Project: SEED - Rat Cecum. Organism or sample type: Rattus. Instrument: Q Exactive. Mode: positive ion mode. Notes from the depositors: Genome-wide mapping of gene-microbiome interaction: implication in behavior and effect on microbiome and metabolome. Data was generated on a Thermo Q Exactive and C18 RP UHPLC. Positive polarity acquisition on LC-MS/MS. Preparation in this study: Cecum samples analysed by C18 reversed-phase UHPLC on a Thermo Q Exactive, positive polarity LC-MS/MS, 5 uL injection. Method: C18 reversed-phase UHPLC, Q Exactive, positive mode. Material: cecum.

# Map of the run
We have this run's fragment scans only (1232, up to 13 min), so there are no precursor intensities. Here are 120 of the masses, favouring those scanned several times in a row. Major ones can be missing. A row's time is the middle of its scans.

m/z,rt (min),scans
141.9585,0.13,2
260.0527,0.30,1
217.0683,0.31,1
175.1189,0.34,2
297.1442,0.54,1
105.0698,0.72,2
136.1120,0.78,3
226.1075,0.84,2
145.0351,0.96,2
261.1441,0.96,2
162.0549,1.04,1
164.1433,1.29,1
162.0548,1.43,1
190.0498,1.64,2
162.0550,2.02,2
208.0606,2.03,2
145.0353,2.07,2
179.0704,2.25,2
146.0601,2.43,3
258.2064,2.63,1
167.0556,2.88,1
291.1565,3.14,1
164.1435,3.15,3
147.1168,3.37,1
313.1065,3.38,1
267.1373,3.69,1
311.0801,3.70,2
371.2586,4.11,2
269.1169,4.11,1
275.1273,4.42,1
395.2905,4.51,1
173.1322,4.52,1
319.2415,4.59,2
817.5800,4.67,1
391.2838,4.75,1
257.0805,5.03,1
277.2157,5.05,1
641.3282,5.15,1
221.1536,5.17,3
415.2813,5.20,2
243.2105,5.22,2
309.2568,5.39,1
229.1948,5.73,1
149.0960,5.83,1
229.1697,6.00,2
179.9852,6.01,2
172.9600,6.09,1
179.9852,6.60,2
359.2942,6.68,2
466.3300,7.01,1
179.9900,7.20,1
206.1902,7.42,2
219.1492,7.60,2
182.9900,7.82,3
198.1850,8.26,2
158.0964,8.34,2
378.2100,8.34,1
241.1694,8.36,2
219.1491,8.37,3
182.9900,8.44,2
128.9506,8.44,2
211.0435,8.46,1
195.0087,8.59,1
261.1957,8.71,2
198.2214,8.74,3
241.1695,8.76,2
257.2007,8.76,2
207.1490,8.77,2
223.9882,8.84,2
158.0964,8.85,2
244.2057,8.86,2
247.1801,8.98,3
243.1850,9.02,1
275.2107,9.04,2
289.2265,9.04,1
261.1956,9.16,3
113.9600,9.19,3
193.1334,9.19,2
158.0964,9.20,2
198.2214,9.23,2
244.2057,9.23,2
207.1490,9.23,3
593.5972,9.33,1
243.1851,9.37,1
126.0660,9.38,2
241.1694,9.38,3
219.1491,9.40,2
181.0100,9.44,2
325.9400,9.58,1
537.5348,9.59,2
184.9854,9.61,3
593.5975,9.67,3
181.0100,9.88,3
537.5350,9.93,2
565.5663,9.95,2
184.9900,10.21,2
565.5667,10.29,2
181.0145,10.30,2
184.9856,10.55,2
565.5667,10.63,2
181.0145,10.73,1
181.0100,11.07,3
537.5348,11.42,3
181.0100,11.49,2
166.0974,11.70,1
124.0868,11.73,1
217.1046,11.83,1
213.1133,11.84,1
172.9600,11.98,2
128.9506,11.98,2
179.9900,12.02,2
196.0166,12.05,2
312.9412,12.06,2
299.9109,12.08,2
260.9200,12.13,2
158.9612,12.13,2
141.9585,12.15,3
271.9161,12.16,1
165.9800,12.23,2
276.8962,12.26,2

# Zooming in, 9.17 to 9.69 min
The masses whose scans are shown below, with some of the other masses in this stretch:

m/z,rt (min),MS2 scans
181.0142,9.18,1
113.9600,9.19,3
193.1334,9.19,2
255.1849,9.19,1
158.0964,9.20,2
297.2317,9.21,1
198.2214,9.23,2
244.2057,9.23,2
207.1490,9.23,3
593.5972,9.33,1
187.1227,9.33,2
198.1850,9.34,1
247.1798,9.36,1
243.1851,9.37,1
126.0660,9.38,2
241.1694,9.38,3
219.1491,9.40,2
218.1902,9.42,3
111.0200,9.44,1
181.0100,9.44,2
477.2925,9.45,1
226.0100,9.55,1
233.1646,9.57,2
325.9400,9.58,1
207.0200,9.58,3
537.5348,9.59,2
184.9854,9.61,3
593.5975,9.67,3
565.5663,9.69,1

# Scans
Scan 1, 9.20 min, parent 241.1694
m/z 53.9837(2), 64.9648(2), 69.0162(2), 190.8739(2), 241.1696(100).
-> Ion formula probably C16H21N2+. This scan alone may not settle the call.

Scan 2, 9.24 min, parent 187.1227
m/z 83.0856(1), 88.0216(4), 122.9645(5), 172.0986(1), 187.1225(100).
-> Ion formula probably C12H15N2+. Another ion of the same compound would help confirm this.

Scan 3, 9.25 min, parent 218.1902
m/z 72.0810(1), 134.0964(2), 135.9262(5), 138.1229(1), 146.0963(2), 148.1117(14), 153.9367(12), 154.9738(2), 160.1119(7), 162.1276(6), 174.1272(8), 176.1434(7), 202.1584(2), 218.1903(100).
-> Ion formula probably C15H24N+. Estimated probability 0.63.
Annotated peaks:
  72.0810 = C4H10N+
  134.0964 = C9H12N+ (C6H12 lost)
  146.0963 = C10H12N+ (C5H12 lost)
  148.1117 = C10H14N+ (C5H10 lost)
  160.1119 = C11H14N+ (C4H10 lost)
  162.1276 = C11H16N+ (C4H8 lost)
  174.1272 = C12H16N+ (C3H8 lost)
  176.1434 = C12H18N+ (C3H6 lost)
  202.1584 = C14H20N+ (CH4 lost)
  218.1903 = precursor
Structure candidates for C15H23N [M+H]+, most likely first:
  3,5,5,8,8-pentamethyl-6,7-dihydronaphthalen-2-amine, Cc1cc2c(cc1N)C(C)(C)CCC2(C)C (0.21)
  Myrmicarin 217, CCCc1c(CC)c2n3c1CCC3CCC2 (0.15)
  none of these (0.64)

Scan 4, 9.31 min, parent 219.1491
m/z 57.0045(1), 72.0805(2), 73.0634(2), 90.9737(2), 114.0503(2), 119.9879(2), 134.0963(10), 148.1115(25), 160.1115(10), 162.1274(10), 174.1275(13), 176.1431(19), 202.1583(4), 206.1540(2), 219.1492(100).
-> Ion C13H19N2O+, likely [M+H]+ of C13H18N2O; structure open. Estimated probability 0.83.
Annotated peaks:
  72.0805 = C4H10N+
  134.0963 = C9H12N+ (C4H7NO lost)
  148.1115 = C10H14N+ (C3H5NO lost)
  160.1115 = C11H14N+ (C2H5NO lost)
  162.1274 = C11H16N+ (C2H3NO lost)
  174.1275 = C12H16N+ (CH3NO lost)
  176.1431 = C12H18N+ (HNCO lost)
  219.1492 = precursor

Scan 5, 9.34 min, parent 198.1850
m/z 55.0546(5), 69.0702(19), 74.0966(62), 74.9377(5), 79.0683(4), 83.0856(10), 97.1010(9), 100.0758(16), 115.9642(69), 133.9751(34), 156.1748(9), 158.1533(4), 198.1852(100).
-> Ion C12H24NO+, likely [M+H]+ of C12H23NO; structure open. Estimated probability 0.89.
Annotated peaks:
  55.0546 = C4H7+
  69.0702 = C5H9+
  74.0966 = C4H12N+
  83.0856 = C6H11+
  97.1010 = C7H13+
  100.0758 = C5H10NO+ (C7H14 lost)
  156.1748 = C10H22N+ (C2H2O lost)
  158.1533 = C9H20NO+ (C3H4 lost)
  198.1852 = precursor
Structure candidates for C12H23NO [M+H]+, most likely first:
  Azacyclotridecan-2-one, O=C1CCCCCCCCCCCN1 (0.46)
  2-cyclohexyl-N,N-diethylacetamide, CCN(CC)C(=O)CC1CCCCC1 (0.05)
  none of these (0.49)

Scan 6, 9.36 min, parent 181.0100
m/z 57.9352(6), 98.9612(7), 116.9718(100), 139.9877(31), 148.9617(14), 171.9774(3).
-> Reads as inorganic or metal-containing ion. Estimated probability 0.80.

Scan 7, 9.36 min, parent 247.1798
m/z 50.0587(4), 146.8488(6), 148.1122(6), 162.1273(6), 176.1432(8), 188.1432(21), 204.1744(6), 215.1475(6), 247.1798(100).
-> Ion formula probably C15H23N2O+. This scan alone may not settle the call. Estimated probability 0.77.
Annotated peaks:
  148.1122 = C10H14N+ (C5H9NO lost)
  162.1273 = C11H16N+ (C4H7NO lost)
  176.1432 = C12H18N+ (C3H5NO lost)
  188.1432 = C13H18N+ (C2H5NO lost)
  204.1744 = C14H22N+ (HNCO lost)
  247.1798 = precursor

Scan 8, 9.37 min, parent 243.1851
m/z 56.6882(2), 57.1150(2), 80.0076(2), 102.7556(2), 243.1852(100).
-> Ion formula probably C16H23N2+. Another ion of the same compound would help confirm this.

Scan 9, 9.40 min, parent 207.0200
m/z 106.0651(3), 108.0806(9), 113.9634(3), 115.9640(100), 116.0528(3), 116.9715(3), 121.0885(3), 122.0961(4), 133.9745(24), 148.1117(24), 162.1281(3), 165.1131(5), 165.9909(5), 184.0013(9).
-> Reads as inorganic or metal-containing ion. This scan alone may not settle the call. Estimated probability 0.78.

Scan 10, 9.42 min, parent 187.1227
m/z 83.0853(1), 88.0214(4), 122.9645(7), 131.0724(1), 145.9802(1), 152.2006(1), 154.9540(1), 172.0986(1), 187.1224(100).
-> Ion formula probably C12H15N2+. Another ion of the same compound would help confirm this.

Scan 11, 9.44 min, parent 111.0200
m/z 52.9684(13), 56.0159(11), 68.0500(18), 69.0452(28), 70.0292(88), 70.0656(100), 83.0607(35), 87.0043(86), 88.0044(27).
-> Not annotated.

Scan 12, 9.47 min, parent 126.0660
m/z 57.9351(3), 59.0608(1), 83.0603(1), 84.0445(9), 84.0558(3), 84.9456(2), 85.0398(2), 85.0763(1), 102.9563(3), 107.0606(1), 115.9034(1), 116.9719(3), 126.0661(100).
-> Ion C5H8N3O+, likely [M+H]+ of C5H7N3O; structure open. Estimated probability 0.99.
Annotated peaks:
  59.0608 = C2H7N2+ (C3HNO lost)
  83.0603 = C4H7N2+ (HNCO lost)
  84.0445 = C4H6NO+ (CH2N2 lost)
  84.0558 = C3H6N3+ (C2H2O lost)
  85.0398 = C3H5N2O+ (C2H3N lost)
  126.0661 = precursor
Structure candidates for C5H7N3O [M+H]+, most likely first:
  2-amino-4-hydroxy-6-methylpyrimidine, Cc1cc(O)nc(N)n1 (0.48)
  none of these (0.52)

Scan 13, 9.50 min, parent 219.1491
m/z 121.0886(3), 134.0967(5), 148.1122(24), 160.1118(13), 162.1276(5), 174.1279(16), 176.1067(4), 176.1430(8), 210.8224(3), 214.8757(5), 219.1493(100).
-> Ion C13H19N2O+, likely [M+H]+ of C13H18N2O; structure open. Estimated probability 0.81.
Annotated peaks:
  121.0886 = C8H11N+•
  134.0967 = C9H12N+ (C4H7NO lost)
  148.1122 = C10H14N+ (C3H5NO lost)
  160.1118 = C11H14N+ (C2H5NO lost)
  162.1276 = C11H16N+ (C2H3NO lost)
  174.1279 = C12H16N+ (CH3NO lost)
  176.1067 = C11H14NO+ (C2H5N lost)
  176.1430 = C12H18N+ (HNCO lost)
  219.1493 = precursor

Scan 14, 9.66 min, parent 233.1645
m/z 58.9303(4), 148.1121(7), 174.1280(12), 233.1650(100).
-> Ion C14H21N2O+, likely [M+H]+ of C14H20N2O; structure open. Estimated probability 0.91.
Annotated peaks:
  148.1121 = C10H14N+ (C4H7NO lost)
  174.1280 = C12H16N+ (C2H5NO lost)
  233.1650 = precursor

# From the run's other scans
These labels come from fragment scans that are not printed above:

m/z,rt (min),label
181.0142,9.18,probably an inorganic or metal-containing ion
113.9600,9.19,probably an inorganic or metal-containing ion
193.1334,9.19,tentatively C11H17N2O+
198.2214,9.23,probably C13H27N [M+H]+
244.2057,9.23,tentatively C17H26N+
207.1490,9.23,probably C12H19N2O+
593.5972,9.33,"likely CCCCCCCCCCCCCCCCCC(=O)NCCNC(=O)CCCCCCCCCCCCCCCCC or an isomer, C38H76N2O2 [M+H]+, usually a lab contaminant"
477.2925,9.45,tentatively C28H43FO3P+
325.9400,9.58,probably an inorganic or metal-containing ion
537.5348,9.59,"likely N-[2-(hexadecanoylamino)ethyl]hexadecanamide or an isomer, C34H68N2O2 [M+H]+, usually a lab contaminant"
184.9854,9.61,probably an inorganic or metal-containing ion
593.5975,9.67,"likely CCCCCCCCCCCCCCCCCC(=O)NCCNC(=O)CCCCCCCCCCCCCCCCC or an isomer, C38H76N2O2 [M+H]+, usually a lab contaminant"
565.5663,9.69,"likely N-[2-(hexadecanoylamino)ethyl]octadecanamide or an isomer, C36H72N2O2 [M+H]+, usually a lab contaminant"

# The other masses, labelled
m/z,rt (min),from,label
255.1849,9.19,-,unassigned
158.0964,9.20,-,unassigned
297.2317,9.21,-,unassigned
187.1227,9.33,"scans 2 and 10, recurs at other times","tentatively C12H15N2+ (perhaps background, or a peak's tail)"
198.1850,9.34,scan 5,probably C12H23NO [M+H]+
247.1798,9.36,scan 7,tentatively C15H23N2O+
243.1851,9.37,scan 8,tentatively C16H23N2+
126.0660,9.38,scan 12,probably C5H7N3O [M+H]+
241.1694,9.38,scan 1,tentatively C16H21N2+
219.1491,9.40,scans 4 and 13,probably C13H18N2O [M+H]+
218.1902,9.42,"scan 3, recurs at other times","tentatively C15H24N+ (perhaps background, or a peak's tail)"
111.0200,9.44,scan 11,unassigned
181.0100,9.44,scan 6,probably an inorganic or metal-containing ion
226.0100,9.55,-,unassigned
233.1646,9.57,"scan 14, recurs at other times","probably C14H20N2O [M+H]+ (perhaps background, or a peak's tail)"
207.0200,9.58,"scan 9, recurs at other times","probably an inorganic or metal-containing ion (perhaps background, or a peak's tail)"